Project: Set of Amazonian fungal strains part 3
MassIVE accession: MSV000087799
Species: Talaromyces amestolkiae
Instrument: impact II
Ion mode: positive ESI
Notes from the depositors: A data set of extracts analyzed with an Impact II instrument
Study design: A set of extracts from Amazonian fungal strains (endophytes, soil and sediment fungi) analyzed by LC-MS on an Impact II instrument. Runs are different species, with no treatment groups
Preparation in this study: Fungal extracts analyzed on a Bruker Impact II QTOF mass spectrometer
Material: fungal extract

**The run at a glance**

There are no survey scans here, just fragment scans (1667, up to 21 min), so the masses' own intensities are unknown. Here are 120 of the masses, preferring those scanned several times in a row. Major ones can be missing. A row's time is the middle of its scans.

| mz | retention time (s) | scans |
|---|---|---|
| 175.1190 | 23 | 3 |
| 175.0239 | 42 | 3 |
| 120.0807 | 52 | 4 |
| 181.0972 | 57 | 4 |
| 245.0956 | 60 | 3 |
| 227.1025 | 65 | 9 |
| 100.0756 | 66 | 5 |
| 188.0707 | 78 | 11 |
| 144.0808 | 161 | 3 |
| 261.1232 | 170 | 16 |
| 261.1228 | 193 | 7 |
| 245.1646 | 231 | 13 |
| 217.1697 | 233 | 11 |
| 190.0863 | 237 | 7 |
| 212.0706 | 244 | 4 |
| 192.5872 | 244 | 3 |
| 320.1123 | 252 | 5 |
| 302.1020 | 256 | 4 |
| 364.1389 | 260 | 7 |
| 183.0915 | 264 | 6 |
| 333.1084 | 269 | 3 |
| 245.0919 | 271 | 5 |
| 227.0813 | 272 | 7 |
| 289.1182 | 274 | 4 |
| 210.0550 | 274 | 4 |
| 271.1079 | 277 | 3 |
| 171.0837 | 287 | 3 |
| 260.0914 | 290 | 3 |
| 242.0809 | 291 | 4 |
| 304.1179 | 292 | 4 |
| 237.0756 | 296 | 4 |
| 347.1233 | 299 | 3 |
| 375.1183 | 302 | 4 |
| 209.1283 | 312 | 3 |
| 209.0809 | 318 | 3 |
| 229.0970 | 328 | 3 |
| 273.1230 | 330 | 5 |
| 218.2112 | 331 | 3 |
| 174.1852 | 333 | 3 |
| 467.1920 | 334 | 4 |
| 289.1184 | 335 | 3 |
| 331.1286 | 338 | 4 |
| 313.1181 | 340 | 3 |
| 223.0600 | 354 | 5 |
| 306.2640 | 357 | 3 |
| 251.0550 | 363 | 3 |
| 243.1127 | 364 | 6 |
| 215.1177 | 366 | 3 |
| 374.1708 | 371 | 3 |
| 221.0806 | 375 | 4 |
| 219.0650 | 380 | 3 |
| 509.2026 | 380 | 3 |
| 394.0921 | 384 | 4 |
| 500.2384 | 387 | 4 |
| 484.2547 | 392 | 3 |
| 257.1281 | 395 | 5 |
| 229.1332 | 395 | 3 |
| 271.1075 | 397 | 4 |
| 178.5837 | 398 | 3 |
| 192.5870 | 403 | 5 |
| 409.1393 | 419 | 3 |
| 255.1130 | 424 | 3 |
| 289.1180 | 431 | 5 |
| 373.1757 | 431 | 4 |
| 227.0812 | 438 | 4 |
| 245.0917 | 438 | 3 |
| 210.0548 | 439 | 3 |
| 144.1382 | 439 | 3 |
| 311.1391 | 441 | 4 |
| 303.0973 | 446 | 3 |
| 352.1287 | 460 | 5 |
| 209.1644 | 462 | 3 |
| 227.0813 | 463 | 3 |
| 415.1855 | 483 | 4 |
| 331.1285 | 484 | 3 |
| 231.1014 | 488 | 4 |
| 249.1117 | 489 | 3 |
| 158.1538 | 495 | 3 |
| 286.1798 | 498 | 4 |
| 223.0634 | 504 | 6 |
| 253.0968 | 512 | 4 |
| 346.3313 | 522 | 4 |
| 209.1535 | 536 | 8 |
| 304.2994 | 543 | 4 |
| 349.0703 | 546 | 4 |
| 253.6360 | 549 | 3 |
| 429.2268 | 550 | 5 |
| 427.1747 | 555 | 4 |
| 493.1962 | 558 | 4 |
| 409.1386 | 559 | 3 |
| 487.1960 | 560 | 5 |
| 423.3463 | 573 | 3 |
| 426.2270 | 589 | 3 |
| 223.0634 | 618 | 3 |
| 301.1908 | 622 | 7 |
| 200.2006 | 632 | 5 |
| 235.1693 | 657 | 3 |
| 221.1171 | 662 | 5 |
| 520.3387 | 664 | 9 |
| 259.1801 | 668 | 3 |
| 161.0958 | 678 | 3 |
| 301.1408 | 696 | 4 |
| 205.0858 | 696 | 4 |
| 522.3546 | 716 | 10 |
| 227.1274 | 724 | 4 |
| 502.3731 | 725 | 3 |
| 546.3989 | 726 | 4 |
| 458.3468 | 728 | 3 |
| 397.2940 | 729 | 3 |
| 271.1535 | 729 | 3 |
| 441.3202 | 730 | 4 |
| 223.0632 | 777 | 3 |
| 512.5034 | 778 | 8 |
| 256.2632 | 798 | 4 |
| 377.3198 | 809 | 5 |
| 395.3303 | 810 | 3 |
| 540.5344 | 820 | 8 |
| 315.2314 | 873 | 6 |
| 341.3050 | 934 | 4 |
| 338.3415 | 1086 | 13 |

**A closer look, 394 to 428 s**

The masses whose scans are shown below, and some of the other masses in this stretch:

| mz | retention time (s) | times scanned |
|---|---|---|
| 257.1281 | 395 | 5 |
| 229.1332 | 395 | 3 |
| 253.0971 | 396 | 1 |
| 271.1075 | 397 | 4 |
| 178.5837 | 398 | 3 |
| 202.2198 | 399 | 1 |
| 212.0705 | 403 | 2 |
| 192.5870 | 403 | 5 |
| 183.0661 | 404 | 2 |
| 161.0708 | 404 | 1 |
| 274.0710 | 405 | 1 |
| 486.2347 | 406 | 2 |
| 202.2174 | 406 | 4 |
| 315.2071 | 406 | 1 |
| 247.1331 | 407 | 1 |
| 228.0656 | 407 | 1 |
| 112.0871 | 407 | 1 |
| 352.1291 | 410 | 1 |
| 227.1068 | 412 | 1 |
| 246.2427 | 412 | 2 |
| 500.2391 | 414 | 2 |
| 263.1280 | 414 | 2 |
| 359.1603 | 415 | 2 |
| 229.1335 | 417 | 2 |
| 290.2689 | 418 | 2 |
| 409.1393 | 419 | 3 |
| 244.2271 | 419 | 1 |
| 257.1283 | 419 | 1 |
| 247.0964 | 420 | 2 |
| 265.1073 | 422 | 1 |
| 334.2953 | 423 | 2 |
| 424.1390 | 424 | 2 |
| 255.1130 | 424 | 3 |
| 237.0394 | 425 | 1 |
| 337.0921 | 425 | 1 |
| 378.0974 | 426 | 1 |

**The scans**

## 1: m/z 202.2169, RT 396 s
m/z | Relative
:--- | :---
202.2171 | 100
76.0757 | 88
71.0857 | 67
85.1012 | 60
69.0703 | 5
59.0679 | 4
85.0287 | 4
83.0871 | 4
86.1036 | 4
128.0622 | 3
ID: Ion C12H28NO+, likely [M+H]+ of C12H27NO; structure open.
Assigned peaks: 202.2171 C12H28NO+ precursor; 85.1012 C6H13+; 76.0757 C3H10NO+; 71.0857 C5H11+; 69.0703 C5H9+

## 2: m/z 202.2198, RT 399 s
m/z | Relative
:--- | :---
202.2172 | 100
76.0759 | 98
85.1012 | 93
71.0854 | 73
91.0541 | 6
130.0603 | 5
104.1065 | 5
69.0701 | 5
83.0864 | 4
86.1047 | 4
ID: No annotation.

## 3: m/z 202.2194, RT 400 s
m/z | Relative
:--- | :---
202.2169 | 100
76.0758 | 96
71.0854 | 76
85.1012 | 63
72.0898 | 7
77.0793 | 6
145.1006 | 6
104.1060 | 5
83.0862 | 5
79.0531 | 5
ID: No annotation.

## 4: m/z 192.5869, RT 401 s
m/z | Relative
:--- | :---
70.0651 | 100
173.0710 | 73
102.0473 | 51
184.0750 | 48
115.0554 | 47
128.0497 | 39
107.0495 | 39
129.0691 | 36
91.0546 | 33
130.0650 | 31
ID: No annotation.

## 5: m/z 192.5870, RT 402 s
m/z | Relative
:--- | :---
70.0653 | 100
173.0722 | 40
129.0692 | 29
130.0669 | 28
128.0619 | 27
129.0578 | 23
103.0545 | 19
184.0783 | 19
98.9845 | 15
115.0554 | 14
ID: No annotation.

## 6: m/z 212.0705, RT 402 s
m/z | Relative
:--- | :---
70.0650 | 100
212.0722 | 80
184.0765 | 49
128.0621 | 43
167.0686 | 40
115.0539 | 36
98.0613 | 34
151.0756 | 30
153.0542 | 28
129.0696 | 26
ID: Precursor loses CO to 184.0765. Tentative formulas, best first: C13H10NO2+ 0.84. The first would be C13H9NO2 as [M+H]+. If C13H10NO2+: fragment formulas: 184.0765 C12H10NO+, 129.0696 C10H9+, 115.0539 C9H7+.

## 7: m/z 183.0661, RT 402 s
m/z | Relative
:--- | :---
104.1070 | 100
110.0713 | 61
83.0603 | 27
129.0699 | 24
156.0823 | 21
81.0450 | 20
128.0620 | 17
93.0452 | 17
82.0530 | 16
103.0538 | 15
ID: Small ions: 129.0699 C10H9+, 104.1070 C5H14NO+, 103.0538 C8H7+, 93.0452 C5H5N2+, 81.0450 C4H5N2+. Commonly read as 104.1070 (choline), though other structures fit.

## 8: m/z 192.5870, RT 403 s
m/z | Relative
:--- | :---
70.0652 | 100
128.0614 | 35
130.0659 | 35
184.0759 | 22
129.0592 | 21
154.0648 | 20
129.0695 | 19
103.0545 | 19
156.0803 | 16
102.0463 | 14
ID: No confident match or formula.

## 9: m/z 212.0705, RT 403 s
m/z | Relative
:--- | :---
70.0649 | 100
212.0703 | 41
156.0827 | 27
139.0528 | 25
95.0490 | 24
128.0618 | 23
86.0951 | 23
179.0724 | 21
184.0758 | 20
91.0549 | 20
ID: Tentative composition C13H10NO2+.

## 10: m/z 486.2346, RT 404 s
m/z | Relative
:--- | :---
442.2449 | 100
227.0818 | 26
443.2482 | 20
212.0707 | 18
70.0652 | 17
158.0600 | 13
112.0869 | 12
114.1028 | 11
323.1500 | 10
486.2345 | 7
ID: Precursor loses CO2 to 442.2449. Small ions: 114.1028 C5H12N3+, 112.0869 C5H10N3+, 70.0652 C4H8N+. Commonly read as 70.0652 (proline immonium), though other structures fit.

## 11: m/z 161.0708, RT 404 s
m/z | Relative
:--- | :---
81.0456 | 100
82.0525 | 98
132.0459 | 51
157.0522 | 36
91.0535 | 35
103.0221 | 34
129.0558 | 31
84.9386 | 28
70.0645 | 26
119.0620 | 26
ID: Tentative composition C9H9N2O+.

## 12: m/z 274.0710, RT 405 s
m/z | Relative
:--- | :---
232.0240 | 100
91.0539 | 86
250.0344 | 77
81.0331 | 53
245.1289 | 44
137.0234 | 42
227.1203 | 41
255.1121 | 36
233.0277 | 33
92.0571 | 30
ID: Precursor loses C3H6 to 232.0240. Small ions: 91.0539 C7H7+. Commonly read as 91.0539 (benzyl or tropylium), though other structures fit.

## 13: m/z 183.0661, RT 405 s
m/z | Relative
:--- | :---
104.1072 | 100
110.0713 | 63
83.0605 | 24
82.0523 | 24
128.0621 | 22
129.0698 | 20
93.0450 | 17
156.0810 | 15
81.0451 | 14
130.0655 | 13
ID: Small ions: 130.0655 C9H8N+, 129.0698 C10H9+, 104.1072 C5H14NO+, 93.0450 C5H5N2+, 81.0451 C4H5N2+. Commonly read as 104.1072 (choline), though other structures fit.

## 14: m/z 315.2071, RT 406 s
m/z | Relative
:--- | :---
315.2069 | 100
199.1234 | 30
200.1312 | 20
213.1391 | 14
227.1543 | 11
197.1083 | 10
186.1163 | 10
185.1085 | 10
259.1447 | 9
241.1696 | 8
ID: Ion C19H27N2O2+, likely [M+H]+ of C19H26N2O2; structure open.
Assigned peaks: 315.2069 C19H27N2O2+ precursor; 259.1447 C15H19N2O2+ loss of C4H8; 241.1696 C16H21N2+ loss of C3H6O2; 227.1543 C15H19N2+ loss of C4H8O2; 213.1391 C14H17N2+; 200.1312 C13H16N2+•; 199.1234 C13H15N2+; 197.1083 C13H13N2+

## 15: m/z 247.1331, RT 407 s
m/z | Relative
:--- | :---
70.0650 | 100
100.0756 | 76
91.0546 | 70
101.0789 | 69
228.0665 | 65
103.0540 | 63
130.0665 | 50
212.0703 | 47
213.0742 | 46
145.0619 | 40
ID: Small ions: 103.0540 C8H7+, 100.0756 C5H10NO+, 91.0546 C7H7+, 70.0650 C4H8N+. Commonly read as 91.0546 (benzyl or tropylium), 70.0650 (proline immonium), though other structures fit.

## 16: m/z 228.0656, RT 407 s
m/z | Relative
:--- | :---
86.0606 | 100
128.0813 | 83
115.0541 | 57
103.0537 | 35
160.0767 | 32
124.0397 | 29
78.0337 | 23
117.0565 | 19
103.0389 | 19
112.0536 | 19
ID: Small ions: 115.0541 C9H7+, 103.0537 C8H7+, 103.0389 C4H7O3+, 86.0606 C4H8NO+, 78.0337 C5H4N+.

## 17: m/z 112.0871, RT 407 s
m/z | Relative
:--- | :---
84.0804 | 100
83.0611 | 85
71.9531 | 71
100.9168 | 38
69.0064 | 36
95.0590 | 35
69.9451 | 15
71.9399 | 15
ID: Ion C5H10N3+, likely [M+H]+ of C5H9N3; structure open.

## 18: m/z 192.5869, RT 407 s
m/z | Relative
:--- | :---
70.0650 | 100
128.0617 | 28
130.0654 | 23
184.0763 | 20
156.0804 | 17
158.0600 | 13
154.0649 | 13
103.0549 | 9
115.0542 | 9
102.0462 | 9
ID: No annotation.

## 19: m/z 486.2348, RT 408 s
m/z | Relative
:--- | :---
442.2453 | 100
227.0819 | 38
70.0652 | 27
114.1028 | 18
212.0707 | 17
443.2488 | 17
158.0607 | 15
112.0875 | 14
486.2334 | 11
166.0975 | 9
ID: Precursor loses CO2 to 442.2453. Small ions: 166.0975 C8H12N3O+, 114.1028 C5H12N3+, 70.0652 C4H8N+. Commonly read as 70.0652 (proline immonium), though other structures fit.

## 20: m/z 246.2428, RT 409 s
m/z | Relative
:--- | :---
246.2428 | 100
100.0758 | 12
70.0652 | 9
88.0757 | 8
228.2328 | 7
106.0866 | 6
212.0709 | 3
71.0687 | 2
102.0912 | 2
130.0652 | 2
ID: Ion formula C14H32NO2+; adduct and structure open.
Assigned peaks: 246.2428 C14H32NO2+ precursor; 228.2328 C14H30NO+ loss of H2O

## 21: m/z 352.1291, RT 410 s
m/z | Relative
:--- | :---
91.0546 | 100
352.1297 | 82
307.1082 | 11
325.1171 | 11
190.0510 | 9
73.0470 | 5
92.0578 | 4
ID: Ion C19H18N3O4+, likely [M+H]+ of C19H17N3O4; structure open.
Assigned peaks: 352.1297 C19H18N3O4+ precursor; 325.1171 C18H17N2O4+ loss of HCN; 307.1082 C18H15N2O3+ loss of CH3NO; 91.0546 C7H7+

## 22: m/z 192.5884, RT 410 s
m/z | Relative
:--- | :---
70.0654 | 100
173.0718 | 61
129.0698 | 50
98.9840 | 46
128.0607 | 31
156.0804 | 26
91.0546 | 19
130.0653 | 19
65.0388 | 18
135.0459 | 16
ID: No annotation.

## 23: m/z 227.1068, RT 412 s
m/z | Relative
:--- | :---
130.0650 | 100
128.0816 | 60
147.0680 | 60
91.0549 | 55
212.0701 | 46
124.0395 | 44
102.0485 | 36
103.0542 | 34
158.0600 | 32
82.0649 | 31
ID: Small ions: 103.0542 C8H7+, 91.0549 C7H7+, 82.0649 C5H8N+. Commonly read as 91.0549 (benzyl or tropylium), though other structures fit.

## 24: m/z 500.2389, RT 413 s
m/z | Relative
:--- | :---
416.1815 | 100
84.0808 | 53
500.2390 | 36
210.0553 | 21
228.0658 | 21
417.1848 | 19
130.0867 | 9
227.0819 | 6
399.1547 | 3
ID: Small ions: 130.0867 C6H12NO2+, 84.0808 C5H10N+. Commonly read as 84.0808 (lysine or pipecolate immonium), though other structures fit. Tentative formulas, best first: C26H34N3O7+ 0.36.

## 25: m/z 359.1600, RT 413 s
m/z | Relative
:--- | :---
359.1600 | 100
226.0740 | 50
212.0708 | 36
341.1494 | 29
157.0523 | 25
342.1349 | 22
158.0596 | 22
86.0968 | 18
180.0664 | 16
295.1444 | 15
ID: Ion C19H23N2O5+, likely [M+H]+ of C19H22N2O5; structure open.
Assigned peaks: 359.1600 C19H23N2O5+ precursor; 342.1349 C19H20NO5+ loss of NH3; 341.1494 C19H21N2O4+ loss of H2O; 295.1444 C18H19N2O2+ loss of CH2O2 + H2O; 226.0740 C13H10N2O2+•; 212.0708 C13H10NO2+; 180.0664 C9H10NO3+; 158.0596 C10H8NO+; 157.0523 C10H7NO+•; 86.0968 C5H12N+

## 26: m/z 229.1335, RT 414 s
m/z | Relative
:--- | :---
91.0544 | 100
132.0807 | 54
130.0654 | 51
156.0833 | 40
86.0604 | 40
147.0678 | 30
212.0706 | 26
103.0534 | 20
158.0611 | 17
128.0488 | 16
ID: Ion formula C14H17N2O+; adduct and structure open.
Assigned peaks: 158.0611 C10H8NO+ loss of C4H9N; 147.0678 C9H9NO+•; 132.0807 C9H10N+ loss of C5H7NO; 130.0654 C9H8N+ loss of C5H9NO; 128.0488 C9H6N+; 103.0534 C8H7+; 91.0544 C7H7+; 86.0604 C4H8NO+

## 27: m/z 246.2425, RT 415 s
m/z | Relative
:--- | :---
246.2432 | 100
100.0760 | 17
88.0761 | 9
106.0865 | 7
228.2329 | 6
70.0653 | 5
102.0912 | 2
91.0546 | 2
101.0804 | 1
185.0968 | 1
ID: Ion formula C14H32NO2+; adduct and structure open.
Assigned peaks: 246.2432 C14H32NO2+ precursor; 228.2329 C14H30NO+ loss of H2O

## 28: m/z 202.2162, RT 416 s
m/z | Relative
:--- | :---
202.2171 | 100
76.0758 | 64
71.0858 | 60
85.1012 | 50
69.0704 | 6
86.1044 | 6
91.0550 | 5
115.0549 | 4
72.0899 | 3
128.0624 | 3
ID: Ion C12H28NO+, likely [M+H]+ of C12H27NO; structure open.
Assigned peaks: 202.2171 C12H28NO+ precursor; 85.1012 C6H13+; 76.0758 C3H10NO+; 71.0858 C5H11+; 69.0704 C5H9+

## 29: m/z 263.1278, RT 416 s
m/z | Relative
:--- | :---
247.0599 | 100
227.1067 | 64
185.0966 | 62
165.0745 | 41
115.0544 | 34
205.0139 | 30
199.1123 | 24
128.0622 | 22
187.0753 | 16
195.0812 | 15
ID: Ion C15H19O4+, likely [M+H]+ of C15H18O4; structure open.
Assigned peaks: 227.1067 C15H15O2+ loss of 2 H2O; 199.1123 C14H15O+ loss of CH2O2 + H2O; 195.0812 C14H11O+; 187.0753 C12H11O2+ loss of C3H8O2; 185.0966 C13H13O+ loss of C2H6O3; 128.0622 C10H8+•; 115.0544 C9H7+
Candidates for C15H18O4 [M+H]+, with the chance of each: 32% 8-methoxy-3-(4-oxopentyl) isochroman-1-one, COc1cccc2c1C(=O)OC(CCCC(C)=O)C2; 68% not listed

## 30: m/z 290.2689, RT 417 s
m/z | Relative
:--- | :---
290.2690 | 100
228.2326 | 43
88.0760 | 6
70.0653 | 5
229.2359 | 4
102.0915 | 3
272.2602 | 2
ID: Ion C16H36NO3+, likely [M+H]+ of C16H35NO3; structure open.
Assigned peaks: 290.2690 C16H36NO3+ precursor; 228.2326 C14H30NO+ loss of C2H6O2; 102.0915 C5H12NO+; 88.0760 C4H10NO+; 70.0653 C4H8N+
Candidates for C16H35NO3 [M+H]+, with the chance of each: 23% N,N-bis(2-hydroxyethyl)dodecan-1-amine oxide, CCCCCCCCCCCC[N+]([O-])(CCO)CCO; 21% 2-[decyl-[2-(2-hydroxyethoxy)ethyl]amino]ethanol, CCCCCCCCCCN(CCO)CCOCCO; 5% 1-[bis(2-hydroxyethyl)amino]dodecan-2-ol, CCCCCCCCCCC(O)CN(CCO)CCO; 51% not listed

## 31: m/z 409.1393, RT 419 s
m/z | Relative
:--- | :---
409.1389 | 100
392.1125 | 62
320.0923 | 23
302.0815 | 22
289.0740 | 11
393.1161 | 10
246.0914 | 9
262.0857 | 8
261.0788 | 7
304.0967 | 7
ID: Precursor loses NH3 to 392.1125. Tentative formulas, best first: C22H21N2O6+ 0.85. If C22H21N2O6+: assigned product ions: 392.1125 C22H18NO6+, 320.0923 C19H14NO4+, 304.0967 C19H14NO3+, 302.0815 C19H12NO3+, 262.0857 C17H12NO2+, 246.0914 C17H12NO+.

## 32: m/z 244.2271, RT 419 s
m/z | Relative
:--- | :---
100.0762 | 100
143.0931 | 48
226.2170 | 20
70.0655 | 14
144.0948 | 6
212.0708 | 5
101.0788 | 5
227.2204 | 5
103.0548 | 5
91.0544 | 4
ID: Ion C14H30NO2+, likely [M+H]+ of C14H29NO2; structure open.
Assigned peaks: 226.2170 C14H28NO+ loss of H2O; 100.0762 C5H10NO+; 91.0544 C7H7+; 70.0655 C4H8N+

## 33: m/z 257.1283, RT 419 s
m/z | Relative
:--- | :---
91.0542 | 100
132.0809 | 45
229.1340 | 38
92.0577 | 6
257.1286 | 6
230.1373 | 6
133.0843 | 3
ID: Ion formula C15H17N2O2+; adduct and structure open.
Assigned peaks: 257.1286 C15H17N2O2+ precursor; 229.1340 C14H17N2O+ loss of CO; 132.0809 C9H10N+; 91.0542 C7H7+

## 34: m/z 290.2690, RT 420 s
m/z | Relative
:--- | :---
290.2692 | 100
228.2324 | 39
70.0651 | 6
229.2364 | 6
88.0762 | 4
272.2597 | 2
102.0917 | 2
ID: Ion C16H36NO3+, likely [M+H]+ of C16H35NO3; structure open.
Assigned peaks: 290.2692 C16H36NO3+ precursor; 272.2597 C16H34NO2+ loss of H2O; 228.2324 C14H30NO+ loss of C2H6O2; 102.0917 C5H12NO+; 88.0762 C4H10NO+; 70.0651 C4H8N+
Candidates for C16H35NO3 [M+H]+, with the chance of each: 23% N,N-bis(2-hydroxyethyl)dodecan-1-amine oxide, CCCCCCCCCCCC[N+]([O-])(CCO)CCO; 21% 2-[decyl-[2-(2-hydroxyethoxy)ethyl]amino]ethanol, CCCCCCCCCCN(CCO)CCOCCO; 5% 1-[bis(2-hydroxyethyl)amino]dodecan-2-ol, CCCCCCCCCCC(O)CN(CCO)CCO; 51% not listed

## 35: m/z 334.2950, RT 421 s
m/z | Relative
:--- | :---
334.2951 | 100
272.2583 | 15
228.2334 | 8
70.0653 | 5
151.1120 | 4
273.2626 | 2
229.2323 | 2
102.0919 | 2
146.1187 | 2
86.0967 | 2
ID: Tentative composition C18H40NO4+.
Assigned peaks: 334.2951 C18H40NO4+ precursor; 272.2583 C16H34NO2+ loss of C2H6O2; 228.2334 C14H30NO+; 151.1120 C10H15O+; 102.0919 C5H12NO+; 86.0967 C5H12N+; 70.0653 C4H8N+

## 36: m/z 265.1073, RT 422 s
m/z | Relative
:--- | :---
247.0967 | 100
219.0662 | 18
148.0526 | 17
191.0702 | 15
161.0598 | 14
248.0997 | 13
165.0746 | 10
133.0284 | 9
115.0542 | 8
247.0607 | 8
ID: Level 3: related to the [M+H]+ ion of Talacoumarin A, COc1cc(O)c2oc(=O)c(CC(C)O)cc2c1, with +CH2 (+14.0157 Da). So [M+H]+ of C14H16O5. Treat the relationship as a lead only.
Assigned peaks: 247.0967 C14H15O4+ loss of H2O; 219.0662 C12H11O4+ loss of C2H6O; 191.0702 C11H11O3+ loss of C3H6O2; 161.0598 C10H9O2+; 148.0526 C9H8O2+•; 133.0284 C8H5O2+; 115.0542 C9H7+

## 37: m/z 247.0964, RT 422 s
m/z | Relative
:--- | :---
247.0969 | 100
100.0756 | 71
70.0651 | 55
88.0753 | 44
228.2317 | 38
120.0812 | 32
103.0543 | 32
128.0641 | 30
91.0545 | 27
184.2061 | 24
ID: Small ions: 103.0543 C8H7+, 100.0756 C5H10NO+, 91.0545 C7H7+, 88.0753 C4H10NO+, 70.0651 C4H8N+. Commonly read as 91.0545 (benzyl or tropylium), 70.0651 (proline immonium), though other structures fit.

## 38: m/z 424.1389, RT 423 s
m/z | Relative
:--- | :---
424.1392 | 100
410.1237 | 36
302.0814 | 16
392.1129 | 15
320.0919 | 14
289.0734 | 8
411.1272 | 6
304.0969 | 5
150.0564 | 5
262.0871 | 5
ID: Ion C23H22NO7+, likely [M+H]+ of C23H21NO7; structure open.
Assigned peaks: 424.1392 C23H22NO7+ precursor; 410.1237 C22H20NO7+ loss of CH2; 392.1129 C22H18NO6+ loss of CH4O; 320.0919 C19H14NO4+; 304.0969 C19H14NO3+; 302.0814 C19H12NO3+; 289.0734 C18H11NO3+•; 262.0871 C17H12NO2+

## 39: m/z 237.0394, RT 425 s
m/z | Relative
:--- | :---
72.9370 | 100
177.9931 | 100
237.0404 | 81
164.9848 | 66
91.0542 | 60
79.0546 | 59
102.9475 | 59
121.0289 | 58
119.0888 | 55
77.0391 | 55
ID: Small ions: 91.0542 C7H7+, 79.0546 C6H7+, 77.0391 C6H5+. Commonly read as 91.0542 (benzyl or tropylium), though other structures fit.

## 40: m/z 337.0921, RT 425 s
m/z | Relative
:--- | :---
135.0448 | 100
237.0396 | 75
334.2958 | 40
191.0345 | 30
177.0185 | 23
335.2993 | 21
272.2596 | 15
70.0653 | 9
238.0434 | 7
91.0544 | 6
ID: Precursor loses C6H10O4 to 191.0345. Small ions: 91.0544 C7H7+, 70.0653 C4H8N+.

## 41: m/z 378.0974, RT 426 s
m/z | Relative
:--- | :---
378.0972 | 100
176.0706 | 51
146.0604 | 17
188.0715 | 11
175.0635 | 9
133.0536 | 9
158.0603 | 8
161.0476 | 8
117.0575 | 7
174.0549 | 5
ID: No annotation.

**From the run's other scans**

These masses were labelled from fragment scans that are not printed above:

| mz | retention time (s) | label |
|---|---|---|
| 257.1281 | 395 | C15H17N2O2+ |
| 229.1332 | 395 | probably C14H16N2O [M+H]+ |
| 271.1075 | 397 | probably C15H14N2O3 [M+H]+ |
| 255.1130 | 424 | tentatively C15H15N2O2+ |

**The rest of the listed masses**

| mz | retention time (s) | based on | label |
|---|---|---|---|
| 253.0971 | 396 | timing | probably [M+H-H2O]+ of the molecule that gives 271.1075 (C15H14N2O3) |
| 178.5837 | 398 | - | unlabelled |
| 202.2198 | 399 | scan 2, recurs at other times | unlabelled (perhaps background, or a peak's tail) |
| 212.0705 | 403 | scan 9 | tentatively C13H10NO2+ |
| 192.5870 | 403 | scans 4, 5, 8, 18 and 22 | unlabelled |
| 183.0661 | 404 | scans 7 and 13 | unlabelled |
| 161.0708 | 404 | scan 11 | tentatively C9H9N2O+ |
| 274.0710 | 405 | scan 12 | unlabelled |
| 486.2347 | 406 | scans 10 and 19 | unlabelled |
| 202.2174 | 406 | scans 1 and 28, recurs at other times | probably C12H27NO [M+H]+ (perhaps background, or a peak's tail) |
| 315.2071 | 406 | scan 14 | probably C19H26N2O2 [M+H]+ |
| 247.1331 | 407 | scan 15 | unlabelled |
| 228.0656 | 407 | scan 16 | unlabelled |
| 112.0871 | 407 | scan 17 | probably C5H9N3 [M+H]+ |
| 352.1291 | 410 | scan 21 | probably C19H17N3O4 [M+H]+ |
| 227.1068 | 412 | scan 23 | unlabelled |
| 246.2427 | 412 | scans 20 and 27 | C14H32NO2+ |
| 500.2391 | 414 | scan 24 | unlabelled |
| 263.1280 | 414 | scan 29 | probably C15H18O4 [M+H]+ |
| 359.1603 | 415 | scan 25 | probably C19H22N2O5 [M+H]+ |
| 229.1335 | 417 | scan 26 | C14H17N2O+ |
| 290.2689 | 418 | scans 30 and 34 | probably C16H35NO3 [M+H]+ |
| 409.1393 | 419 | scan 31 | unlabelled |
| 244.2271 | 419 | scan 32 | probably C14H29NO2 [M+H]+ |
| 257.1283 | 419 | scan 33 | C15H17N2O2+ |
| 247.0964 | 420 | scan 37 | unlabelled |
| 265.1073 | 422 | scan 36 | probably C14H16O5 [M+H]+ |
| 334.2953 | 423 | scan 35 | tentatively C18H40NO4+ |
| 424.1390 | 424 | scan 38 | probably C23H21NO7 [M+H]+ |
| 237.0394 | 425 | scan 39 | unlabelled |
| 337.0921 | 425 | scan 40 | unlabelled |
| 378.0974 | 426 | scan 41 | unlabelled |

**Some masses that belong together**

- At 397 s, 2 masses probably come from one molecule, C15H14N2O3: 271.1075 [M+H]+ and 253.0971 [M+H-H2O]+.